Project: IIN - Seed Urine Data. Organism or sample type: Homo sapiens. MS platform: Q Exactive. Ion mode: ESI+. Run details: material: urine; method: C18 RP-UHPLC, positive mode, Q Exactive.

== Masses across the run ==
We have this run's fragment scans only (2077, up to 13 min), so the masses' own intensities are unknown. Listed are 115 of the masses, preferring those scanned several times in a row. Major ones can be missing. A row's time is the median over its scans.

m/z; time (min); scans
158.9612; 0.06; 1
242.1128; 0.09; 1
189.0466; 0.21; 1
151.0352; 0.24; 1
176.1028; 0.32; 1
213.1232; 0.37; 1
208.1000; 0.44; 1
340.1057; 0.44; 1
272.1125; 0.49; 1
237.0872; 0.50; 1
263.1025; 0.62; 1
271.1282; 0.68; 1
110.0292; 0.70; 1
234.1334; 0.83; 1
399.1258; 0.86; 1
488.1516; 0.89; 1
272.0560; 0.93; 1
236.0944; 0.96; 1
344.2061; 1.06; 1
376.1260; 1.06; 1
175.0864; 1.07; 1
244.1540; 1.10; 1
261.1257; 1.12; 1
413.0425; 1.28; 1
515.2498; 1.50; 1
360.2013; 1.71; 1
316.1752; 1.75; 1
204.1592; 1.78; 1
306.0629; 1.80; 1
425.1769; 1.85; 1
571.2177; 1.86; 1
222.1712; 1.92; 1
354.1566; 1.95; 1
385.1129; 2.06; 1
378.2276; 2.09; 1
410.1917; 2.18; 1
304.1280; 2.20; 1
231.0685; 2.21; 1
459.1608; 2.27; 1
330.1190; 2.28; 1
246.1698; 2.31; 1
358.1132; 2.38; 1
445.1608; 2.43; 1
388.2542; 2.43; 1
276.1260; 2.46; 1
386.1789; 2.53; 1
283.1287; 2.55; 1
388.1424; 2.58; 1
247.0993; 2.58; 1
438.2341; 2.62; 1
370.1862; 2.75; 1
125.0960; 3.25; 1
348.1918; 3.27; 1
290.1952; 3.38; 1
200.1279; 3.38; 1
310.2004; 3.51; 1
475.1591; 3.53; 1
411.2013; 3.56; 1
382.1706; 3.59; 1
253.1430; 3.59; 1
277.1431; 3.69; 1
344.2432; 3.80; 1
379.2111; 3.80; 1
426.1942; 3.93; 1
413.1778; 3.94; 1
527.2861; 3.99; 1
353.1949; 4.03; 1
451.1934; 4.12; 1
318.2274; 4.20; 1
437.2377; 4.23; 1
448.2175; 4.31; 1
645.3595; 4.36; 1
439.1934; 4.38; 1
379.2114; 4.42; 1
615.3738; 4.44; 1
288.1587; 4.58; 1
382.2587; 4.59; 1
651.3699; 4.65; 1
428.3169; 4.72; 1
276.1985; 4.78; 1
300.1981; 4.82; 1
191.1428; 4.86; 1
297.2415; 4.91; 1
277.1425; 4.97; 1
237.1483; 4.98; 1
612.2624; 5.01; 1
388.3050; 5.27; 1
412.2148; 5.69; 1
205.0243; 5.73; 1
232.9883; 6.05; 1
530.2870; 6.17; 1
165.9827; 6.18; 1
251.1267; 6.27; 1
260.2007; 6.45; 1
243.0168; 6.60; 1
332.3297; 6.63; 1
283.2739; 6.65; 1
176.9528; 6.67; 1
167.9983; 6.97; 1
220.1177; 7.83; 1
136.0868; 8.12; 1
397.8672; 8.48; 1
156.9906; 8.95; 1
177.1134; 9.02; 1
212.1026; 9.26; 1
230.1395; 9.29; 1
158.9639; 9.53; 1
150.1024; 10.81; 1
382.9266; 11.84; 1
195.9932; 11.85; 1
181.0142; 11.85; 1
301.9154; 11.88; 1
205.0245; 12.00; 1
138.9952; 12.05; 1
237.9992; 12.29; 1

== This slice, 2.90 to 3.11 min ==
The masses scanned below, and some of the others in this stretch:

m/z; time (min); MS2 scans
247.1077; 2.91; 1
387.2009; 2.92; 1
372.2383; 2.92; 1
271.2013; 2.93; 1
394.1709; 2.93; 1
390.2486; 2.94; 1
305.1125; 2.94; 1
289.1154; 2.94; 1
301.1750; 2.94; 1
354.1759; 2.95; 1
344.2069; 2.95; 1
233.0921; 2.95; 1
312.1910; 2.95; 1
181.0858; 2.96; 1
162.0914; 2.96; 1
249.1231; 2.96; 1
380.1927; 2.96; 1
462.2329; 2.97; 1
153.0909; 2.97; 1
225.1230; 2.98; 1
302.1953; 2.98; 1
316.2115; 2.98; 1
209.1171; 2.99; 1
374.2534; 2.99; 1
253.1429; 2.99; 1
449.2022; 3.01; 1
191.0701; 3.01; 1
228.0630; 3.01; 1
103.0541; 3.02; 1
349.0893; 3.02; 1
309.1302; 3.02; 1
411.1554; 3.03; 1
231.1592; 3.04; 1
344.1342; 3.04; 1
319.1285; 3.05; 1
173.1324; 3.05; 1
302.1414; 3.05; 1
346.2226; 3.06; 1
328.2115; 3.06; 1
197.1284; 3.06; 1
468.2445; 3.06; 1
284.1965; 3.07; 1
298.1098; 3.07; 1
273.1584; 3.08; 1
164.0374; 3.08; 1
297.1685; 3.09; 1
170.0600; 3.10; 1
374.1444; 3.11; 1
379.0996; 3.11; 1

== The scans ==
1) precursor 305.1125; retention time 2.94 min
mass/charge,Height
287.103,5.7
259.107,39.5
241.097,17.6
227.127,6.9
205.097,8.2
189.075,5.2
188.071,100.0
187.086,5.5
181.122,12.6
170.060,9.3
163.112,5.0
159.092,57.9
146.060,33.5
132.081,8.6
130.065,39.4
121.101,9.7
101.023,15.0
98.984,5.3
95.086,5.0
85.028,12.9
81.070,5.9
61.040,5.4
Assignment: Level 3: C15H16N2O5 | [M+H]+ | 2-(3-carboxypropanoylamino)-3-indol-3-ylpropanoic acid or isomer | O=C(O)CCC(O)=NC(Cc1c[nH]c2ccccc12)C(=O)O.
Annotated peaks:
101.023 C4H5O3+
130.065 C9H8N+
132.081 C9H10N+
146.060 C9H8NO+
159.092 C10H11N2+
170.060 C11H8NO+
187.086 C11H11N2O+
188.071 C11H10NO2+
205.097 C11H13N2O2+
241.097 C14H13N2O2+
259.107 C14H15N2O3+
287.103 C15H15N2O4+

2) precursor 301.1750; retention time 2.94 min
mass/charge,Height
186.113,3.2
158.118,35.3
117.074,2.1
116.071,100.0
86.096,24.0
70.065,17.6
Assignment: Likely formula C14H24N2O5 ([M+H]+, ion C14H25N2O5+).
Structure candidates for C14H24N2O5 [M+H]+, most likely first:
CCC(C)C(NC(=O)C(C)O)C(=O)N1CCCC1C(=O)O (in silico) 14%
something else 86%
Annotated peaks:
70.065 C4H8N+
86.096 C5H12N+
116.071 C5H10NO2+
158.118 C8H16NO2+

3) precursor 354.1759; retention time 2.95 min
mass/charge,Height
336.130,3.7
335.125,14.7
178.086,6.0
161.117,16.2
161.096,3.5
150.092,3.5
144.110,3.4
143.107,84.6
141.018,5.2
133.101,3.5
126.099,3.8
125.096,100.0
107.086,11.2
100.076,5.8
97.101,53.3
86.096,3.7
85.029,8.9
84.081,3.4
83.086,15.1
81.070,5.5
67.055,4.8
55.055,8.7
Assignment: Likely formula C14H24O9 ([M+NH4]+, ion C14H28NO9+).
Annotated peaks:
55.055 C4H7+
67.055 C5H7+
81.070 C6H9+
83.086 C6H11+
85.029 C4H5O2+
97.101 C7H13+
107.086 C8H11+
125.096 C8H13O+
141.018 C6H5O4+
143.107 C8H15O2+
161.117 C8H17O3+
178.086 C10H12NO2+

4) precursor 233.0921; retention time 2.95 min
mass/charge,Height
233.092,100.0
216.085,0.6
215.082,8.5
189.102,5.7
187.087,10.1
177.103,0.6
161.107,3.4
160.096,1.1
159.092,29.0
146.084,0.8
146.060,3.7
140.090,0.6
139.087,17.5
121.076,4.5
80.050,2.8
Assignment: Likely formula C12H12N2O3 ([M+H]+, ion C12H13N2O3+).
Annotated peaks:
80.050 C5H6N+
121.076 C7H9N2+
146.060 C9H8NO+
159.092 C10H11N2+
161.107 C10H13N2+
187.087 C11H11N2O+
189.102 C11H13N2O+
215.082 C12H11N2O2+
233.092 precursor

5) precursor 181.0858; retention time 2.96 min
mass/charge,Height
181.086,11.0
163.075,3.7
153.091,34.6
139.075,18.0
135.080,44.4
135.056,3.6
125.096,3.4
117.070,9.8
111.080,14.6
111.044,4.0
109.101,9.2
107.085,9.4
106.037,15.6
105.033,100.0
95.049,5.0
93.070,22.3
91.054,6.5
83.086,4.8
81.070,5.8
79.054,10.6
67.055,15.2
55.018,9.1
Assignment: Composition C10H13O3+; not identified further.
Annotated peaks:
55.018 C3H3O+
67.055 C5H7+
79.054 C6H7+
81.070 C6H9+
83.086 C6H11+
91.054 C7H7+
93.070 C7H9+
95.049 C6H7O+
105.033 C7H5O+
107.085 C8H11+
109.101 C8H13+
111.044 C6H7O2+
111.080 C7H11O+
117.070 C9H9+
135.080 C9H11O+
139.075 C8H11O2+
153.091 C9H13O2+
181.086 precursor

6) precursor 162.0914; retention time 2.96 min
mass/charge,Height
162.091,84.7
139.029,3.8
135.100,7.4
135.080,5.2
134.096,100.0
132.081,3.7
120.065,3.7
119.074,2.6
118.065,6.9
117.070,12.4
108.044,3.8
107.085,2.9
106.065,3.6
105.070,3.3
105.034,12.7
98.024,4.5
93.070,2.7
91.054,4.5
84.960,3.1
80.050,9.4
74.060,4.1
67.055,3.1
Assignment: Composition C10H12NO+; not identified further.
Annotated peaks:
74.060 C3H8NO+
80.050 C5H6N+
91.054 C7H7+
105.034 C7H5O+
117.070 C9H9+
118.065 C8H8N+
134.096 C9H12N+
135.080 C9H11O+
162.091 precursor

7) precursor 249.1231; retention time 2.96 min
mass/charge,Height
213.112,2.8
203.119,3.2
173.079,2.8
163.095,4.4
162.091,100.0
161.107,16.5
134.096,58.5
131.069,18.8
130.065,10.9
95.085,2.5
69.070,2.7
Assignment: Composition C13H17N2O3+; not identified further.
Annotated peaks:
130.065 C9H8N+
134.096 C9H12N+
161.107 C10H13N2+
162.091 C10H12NO+

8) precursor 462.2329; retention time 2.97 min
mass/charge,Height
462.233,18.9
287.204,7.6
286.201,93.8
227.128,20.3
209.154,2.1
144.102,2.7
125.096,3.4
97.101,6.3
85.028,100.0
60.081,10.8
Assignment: Composition C21H36NO10+; not identified further.
Annotated peaks:
60.081 C3H10N+
85.028 C4H5O2+
97.101 C7H13+
227.128 C12H19O4+
286.201 C15H28NO4+
462.233 precursor

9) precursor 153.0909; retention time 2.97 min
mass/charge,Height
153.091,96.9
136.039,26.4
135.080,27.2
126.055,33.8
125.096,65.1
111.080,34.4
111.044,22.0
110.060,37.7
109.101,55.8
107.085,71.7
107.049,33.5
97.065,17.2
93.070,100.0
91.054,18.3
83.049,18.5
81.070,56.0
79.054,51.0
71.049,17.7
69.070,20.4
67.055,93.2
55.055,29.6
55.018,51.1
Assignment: Composition C9H13O2+; not identified further.
Annotated peaks:
55.018 C3H3O+
55.055 C4H7+
67.055 C5H7+
69.070 C5H9+
71.049 C4H7O+
79.054 C6H7+
81.070 C6H9+
83.049 C5H7O+
91.054 C7H7+
93.070 C7H9+
97.065 C6H9O+
107.049 C7H7O+
107.085 C8H11+
109.101 C8H13+
111.044 C6H7O2+
111.080 C7H11O+
125.096 C8H13O+
135.080 C9H11O+
153.091 precursor

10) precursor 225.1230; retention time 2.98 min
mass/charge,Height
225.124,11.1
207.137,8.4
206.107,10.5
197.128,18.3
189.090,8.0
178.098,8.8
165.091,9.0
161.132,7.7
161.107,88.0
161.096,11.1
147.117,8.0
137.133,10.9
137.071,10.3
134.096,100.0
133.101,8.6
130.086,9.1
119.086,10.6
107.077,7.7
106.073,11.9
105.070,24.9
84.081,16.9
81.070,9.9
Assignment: Likely formula C11H16N2O3 ([M+H]+, ion C11H17N2O3+).
Annotated peaks:
81.070 C6H9+
84.081 C5H10N+
105.070 C8H9+
119.086 C9H11+
130.086 C6H12NO2+
133.101 C10H13+
134.096 C9H12N+
137.071 C7H9N2O+
137.133 C10H17+
161.107 C10H13N2+
165.091 C10H13O2+
197.128 C10H17N2O2+
225.124 precursor

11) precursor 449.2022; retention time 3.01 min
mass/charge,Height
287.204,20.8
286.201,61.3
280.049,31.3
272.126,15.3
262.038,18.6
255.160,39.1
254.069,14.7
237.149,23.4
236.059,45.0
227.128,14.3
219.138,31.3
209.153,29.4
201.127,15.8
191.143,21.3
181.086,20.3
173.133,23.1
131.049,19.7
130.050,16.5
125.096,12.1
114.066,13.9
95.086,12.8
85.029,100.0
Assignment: Likely formula C20H32O11 ([M+H]+, ion C20H33O11+).
Annotated peaks:
85.029 C4H5O2+
95.086 C7H11+
125.096 C8H13O+
131.049 C9H7O+
173.133 C13H17+
181.086 C10H13O3+
191.143 C13H19O+
201.127 C14H17O+
209.153 C13H21O2+
219.138 C14H19O2+
227.128 C12H19O4+
237.149 C14H21O3+
255.160 C14H23O4+
272.126 C13H20O6+•

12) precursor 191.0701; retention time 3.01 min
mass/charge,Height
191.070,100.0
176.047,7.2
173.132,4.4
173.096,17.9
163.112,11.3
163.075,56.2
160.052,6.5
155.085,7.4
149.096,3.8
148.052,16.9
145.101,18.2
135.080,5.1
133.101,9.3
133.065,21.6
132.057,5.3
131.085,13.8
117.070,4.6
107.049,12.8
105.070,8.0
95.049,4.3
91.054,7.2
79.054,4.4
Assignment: [M+H-H2O]+ of C11H12O4; a weak lead is 3,4-Dimethoxycinnamic acid, COc1ccc(C=CC(=O)O)cc1OC or something close to it.
Structure candidates for C11H12O4 [M+H-H2O]+, most likely first:
3,4-Dimethoxycinnamic acid, COc1ccc(C=CC(=O)O)cc1OC 44%
3,5-Dimethoxycinnamic acid, COc1cc(C=CC(=O)O)cc(OC)c1 3%
something else 53%
Annotated peaks:
79.054 C6H7+
91.054 C7H7+
95.049 C6H7O+
105.070 C8H9+
107.049 C7H7O+
117.070 C9H9+
133.065 C9H9O+
135.080 C9H11O+
148.052 C9H8O2+•
160.052 C10H8O2+•
163.075 C10H11O2+
176.047 C10H8O3+•
191.070 precursor

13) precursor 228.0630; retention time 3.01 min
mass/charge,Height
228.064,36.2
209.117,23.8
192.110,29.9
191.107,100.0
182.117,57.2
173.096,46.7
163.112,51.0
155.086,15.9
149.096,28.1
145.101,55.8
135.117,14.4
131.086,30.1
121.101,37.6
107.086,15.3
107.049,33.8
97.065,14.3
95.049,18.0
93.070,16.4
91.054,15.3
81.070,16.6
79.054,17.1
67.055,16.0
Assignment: Fragments with one fitting formula: 131.086 C10H11+, 107.049 C7H7O+, 97.065 C6H9O+, 95.049 C6H7O+, 93.070 C7H9+, 91.054 C7H7+, 81.070 C6H9+, 79.054 C6H7+, 67.055 C5H7+. Commonly read as 91.054 (benzyl or tropylium), though other structures fit.

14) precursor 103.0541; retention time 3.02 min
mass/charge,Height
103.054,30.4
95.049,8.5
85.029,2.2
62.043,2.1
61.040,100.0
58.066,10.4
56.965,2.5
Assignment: Composition C8H7+; not identified further. May be an in-source fragment. Some main peaks are unassigned, so the spectrum may be mixed.

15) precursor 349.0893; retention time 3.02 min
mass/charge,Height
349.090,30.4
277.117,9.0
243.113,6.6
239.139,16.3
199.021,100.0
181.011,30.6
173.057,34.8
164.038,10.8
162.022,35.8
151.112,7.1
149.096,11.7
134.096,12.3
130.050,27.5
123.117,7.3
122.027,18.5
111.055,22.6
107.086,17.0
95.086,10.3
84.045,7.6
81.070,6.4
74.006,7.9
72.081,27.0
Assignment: Likely formula C15H18O8 ([M+Na]+, ion C15H18NaO8+). This scan alone may not settle the call.
Annotated peaks:
81.070 C6H9+
95.086 C7H11+
107.086 C8H11+
123.117 C9H15+
149.096 C10H13O+
151.112 C10H15O+
173.057 C9H10NaO2+
181.011 C6H6NaO5+
199.021 C6H8NaO6+
349.090 precursor

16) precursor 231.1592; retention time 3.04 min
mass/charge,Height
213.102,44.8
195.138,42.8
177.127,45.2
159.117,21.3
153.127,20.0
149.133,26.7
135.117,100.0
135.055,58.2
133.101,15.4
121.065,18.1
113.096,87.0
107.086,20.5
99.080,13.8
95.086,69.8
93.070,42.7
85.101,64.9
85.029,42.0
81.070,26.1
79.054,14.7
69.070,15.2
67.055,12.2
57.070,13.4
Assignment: Likely formula C12H22O4 ([M+H]+, ion C12H23O4+).
Annotated peaks:
57.070 C4H9+
67.055 C5H7+
69.070 C5H9+
79.054 C6H7+
81.070 C6H9+
85.029 C4H5O2+
85.101 C6H13+
93.070 C7H9+
95.086 C7H11+
99.080 C6H11O+
107.086 C8H11+
113.096 C7H13O+
121.065 C8H9O+
133.101 C10H13+
135.117 C10H15+
149.133 C11H17+
153.127 C10H17O+
159.117 C12H15+
177.127 C12H17O+
195.138 C12H19O2+

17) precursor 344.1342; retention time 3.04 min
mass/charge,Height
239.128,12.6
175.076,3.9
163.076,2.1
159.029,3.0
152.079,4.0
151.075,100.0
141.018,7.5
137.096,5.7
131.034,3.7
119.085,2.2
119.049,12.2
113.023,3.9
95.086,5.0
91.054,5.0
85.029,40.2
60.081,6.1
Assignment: Elutes with scan 15, and the two masses fit one molecule, C15H18O8, as [M+Na]+ there and [M+NH4]+ here. [M+NH4]+ of C15H18O8; a weak lead is 4-vinylguaiacol glucuronide, C=Cc1ccc(OC2OC(C(=O)O)C(O)C(O)C2O)c(OC)c1 or something close to it. Class: Organooxygen compounds.
Structure candidates for C15H18O8 [M+NH4]+, most likely first:
4-vinylguaiacol glucuronide, C=Cc1ccc(OC2OC(C(=O)O)C(O)C(O)C2O)c(OC)c1 22%
something else 78%
Annotated peaks:
85.029 C4H5O2+
91.054 C7H7+
95.086 C7H11+
119.049 C8H7O+
137.096 C9H13O+
141.018 C6H5O4+
151.075 C9H11O2+
239.128 C13H19O4+

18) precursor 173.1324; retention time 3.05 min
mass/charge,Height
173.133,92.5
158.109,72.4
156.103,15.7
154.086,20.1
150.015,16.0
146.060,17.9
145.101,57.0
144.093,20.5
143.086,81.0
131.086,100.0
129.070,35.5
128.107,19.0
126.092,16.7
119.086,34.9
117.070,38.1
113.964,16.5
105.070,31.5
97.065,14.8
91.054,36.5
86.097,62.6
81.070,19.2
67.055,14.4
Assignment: Mass differences fit C2H4 to 145.101, C3H6 to 131.086, C4H8 to 117.070, C5H8 to 105.070. Fragments with one fitting formula: 145.101 C11H13+, 143.086 C11H11+, 131.086 C10H11+, 129.070 C10H9+, 119.086 C9H11+, 117.070 C9H9+, 105.070 C8H9+, 91.054 C7H7+, 81.070 C6H9+, 67.055 C5H7+. Commonly read as 91.054 (benzyl or tropylium), though other structures fit.

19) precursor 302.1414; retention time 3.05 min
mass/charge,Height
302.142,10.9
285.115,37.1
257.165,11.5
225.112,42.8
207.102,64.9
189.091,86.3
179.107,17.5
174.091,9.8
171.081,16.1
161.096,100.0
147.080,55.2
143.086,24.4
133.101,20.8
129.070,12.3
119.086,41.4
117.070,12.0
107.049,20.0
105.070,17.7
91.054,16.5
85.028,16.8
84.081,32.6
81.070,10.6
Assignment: Composition C14H24NO4S+; not identified further.
Annotated peaks:
81.070 C6H9+
85.028 C4H5O2+
91.054 C7H7+
105.070 C8H9+
107.049 C7H7O+
117.070 C9H9+
119.086 C9H11+
129.070 C10H9+
133.101 C10H13+
143.086 C11H11+
147.080 C10H11O+
161.096 C11H13O+
171.081 C12H11O+
174.091 C11H12NO+
179.107 C11H15O2+
189.091 C12H13O2+
207.102 C12H15O3+
225.112 C12H17O4+
285.115 C14H21O4S+
302.142 precursor

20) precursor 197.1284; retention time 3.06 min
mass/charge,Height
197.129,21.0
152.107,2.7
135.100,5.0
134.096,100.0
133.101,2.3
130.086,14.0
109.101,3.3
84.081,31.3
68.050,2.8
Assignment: Composition C10H17N2O2+; not identified further.
Annotated peaks:
84.081 C5H10N+
130.086 C6H12NO2+
134.096 C9H12N+
197.129 precursor

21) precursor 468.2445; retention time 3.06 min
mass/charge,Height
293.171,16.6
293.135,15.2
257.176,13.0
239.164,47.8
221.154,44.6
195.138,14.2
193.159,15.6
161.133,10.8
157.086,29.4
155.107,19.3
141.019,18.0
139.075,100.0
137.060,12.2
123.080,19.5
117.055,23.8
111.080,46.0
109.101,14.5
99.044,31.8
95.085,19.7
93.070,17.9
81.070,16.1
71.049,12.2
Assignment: Likely formula C20H34O11 ([M+NH4]+, ion C20H38NO11+).
Annotated peaks:
71.049 C4H7O+
81.070 C6H9+
93.070 C7H9+
95.085 C7H11+
99.044 C5H7O2+
109.101 C8H13+
111.080 C7H11O+
117.055 C5H9O3+
123.080 C8H11O+
137.060 C8H9O2+
139.075 C8H11O2+
141.019 C6H5O4+
155.107 C9H15O2+
157.086 C8H13O3+
161.133 C12H17+
193.159 C13H21O+
195.138 C12H19O2+
221.154 C14H21O2+
239.164 C14H23O3+
257.176 C14H25O4+

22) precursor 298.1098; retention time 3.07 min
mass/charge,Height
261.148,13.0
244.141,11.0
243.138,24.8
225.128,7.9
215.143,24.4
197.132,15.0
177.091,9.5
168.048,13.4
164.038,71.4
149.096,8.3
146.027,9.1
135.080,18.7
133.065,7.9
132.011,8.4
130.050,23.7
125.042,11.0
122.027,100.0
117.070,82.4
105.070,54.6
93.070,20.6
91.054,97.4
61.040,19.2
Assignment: Likely formula C14H19NO4S ([M+H]+, ion C14H20NO4S+).
Structure candidates for C14H19NO4S [M+H]+, most likely first:
CC(=O)NC(CSC(CCO)c1ccccc1)C(=O)O 39%
something else 61%
Annotated peaks:
91.054 C7H7+
93.070 C7H9+
105.070 C8H9+
117.070 C9H9+
122.027 C3H8NO2S+
125.042 C7H9S+
130.050 C5H8NO3+
132.011 C4H6NO2S+
133.065 C9H9O+
135.080 C9H11O+
146.027 C5H8NO2S+
149.096 C10H13O+
164.038 C5H10NO3S+
168.048 C8H10NOS+
177.091 C11H13O2+

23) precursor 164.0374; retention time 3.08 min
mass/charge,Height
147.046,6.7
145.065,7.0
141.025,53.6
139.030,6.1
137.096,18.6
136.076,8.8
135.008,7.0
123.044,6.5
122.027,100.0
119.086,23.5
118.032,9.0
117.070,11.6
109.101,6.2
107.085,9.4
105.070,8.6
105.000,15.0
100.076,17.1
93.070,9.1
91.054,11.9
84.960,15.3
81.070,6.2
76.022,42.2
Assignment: Likely formula C5H9NO3S ([M+H]+, ion C5H10NO3S+).
Annotated peaks:
76.022 C2H6NS+
100.076 C5H10NO+
105.000 C3H5O2S+
118.032 C4H8NOS+
122.027 C3H8NO2S+

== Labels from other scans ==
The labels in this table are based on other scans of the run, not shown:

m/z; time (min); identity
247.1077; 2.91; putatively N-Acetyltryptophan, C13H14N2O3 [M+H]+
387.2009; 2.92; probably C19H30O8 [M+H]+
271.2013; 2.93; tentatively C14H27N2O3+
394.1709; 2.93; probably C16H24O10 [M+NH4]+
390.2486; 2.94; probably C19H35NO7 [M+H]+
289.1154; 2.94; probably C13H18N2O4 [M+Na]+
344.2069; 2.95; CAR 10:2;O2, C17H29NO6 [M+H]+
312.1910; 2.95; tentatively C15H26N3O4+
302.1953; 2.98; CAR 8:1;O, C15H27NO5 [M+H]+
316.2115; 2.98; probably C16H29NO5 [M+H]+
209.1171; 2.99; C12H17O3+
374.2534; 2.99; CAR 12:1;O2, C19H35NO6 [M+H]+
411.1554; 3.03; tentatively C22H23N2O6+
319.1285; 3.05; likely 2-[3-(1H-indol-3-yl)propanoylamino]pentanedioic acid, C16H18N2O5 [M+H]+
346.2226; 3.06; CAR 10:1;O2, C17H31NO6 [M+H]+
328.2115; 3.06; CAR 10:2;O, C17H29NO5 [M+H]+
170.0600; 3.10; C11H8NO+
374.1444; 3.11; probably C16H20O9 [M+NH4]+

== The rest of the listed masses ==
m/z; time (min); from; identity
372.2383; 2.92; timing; probably [M+H-H2O]+ of the molecule that gives 390.2486 (C19H35NO7)
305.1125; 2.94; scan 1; tentatively 2-(3-carboxypropanoylamino)-3-indol-3-ylpropanoic acid or an isomer, C15H16N2O5 [M+H]+
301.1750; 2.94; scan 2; probably C14H24N2O5 [M+H]+
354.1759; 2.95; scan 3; probably C14H24O9 [M+NH4]+
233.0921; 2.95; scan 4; probably C12H12N2O3 [M+H]+
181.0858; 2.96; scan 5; C10H13O3+
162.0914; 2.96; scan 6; C10H12NO+
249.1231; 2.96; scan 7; C13H17N2O3+
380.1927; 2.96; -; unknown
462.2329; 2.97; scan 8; C21H36NO10+
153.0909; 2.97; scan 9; C9H13O2+
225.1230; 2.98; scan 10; probably C11H16N2O3 [M+H]+
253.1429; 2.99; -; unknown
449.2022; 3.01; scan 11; probably C20H32O11 [M+H]+
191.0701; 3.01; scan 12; tentatively 3,4-Dimethoxycinnamic acid or an isomer, C11H12O4 [M+H-H2O]+
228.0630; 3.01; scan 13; unknown
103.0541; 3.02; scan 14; probably C8H7+ (the spectrum may be mixed)
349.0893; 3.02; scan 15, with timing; probably [M+Na]+ of the molecule that gives 344.1342 (tentatively 4-vinylguaiacol glucuronide or an isomer)
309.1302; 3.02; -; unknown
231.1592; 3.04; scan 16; probably C12H22O4 [M+H]+
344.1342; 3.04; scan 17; tentatively 4-vinylguaiacol glucuronide or an isomer, C15H18O8 [M+NH4]+
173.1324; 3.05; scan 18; unknown
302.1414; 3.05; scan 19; C14H24NO4S+
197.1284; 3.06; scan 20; C10H17N2O2+
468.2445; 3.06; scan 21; probably C20H34O11 [M+NH4]+
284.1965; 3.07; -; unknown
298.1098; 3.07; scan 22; probably C14H19NO4S [M+H]+
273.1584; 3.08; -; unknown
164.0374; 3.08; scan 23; probably C5H9NO3S [M+H]+
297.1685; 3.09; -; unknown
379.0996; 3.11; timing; probably [M+Na]+ of the molecule that gives 374.1444 (C16H20O9)

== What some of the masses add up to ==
- At 2.94 min, 2 masses probably come from one molecule, C19H35NO7: 390.2486 [M+H]+ and 372.2383 [M+H-H2O]+.
- At 3.04 min, 2 masses probably come from one molecule, tentatively 4-vinylguaiacol glucuronide or an isomer (C15H18O8): 344.1342 [M+NH4]+ and 349.0893 [M+Na]+.
- At 3.11 min, 2 masses probably come from one molecule, C16H20O9: 374.1444 [M+NH4]+ and 379.0996 [M+Na]+.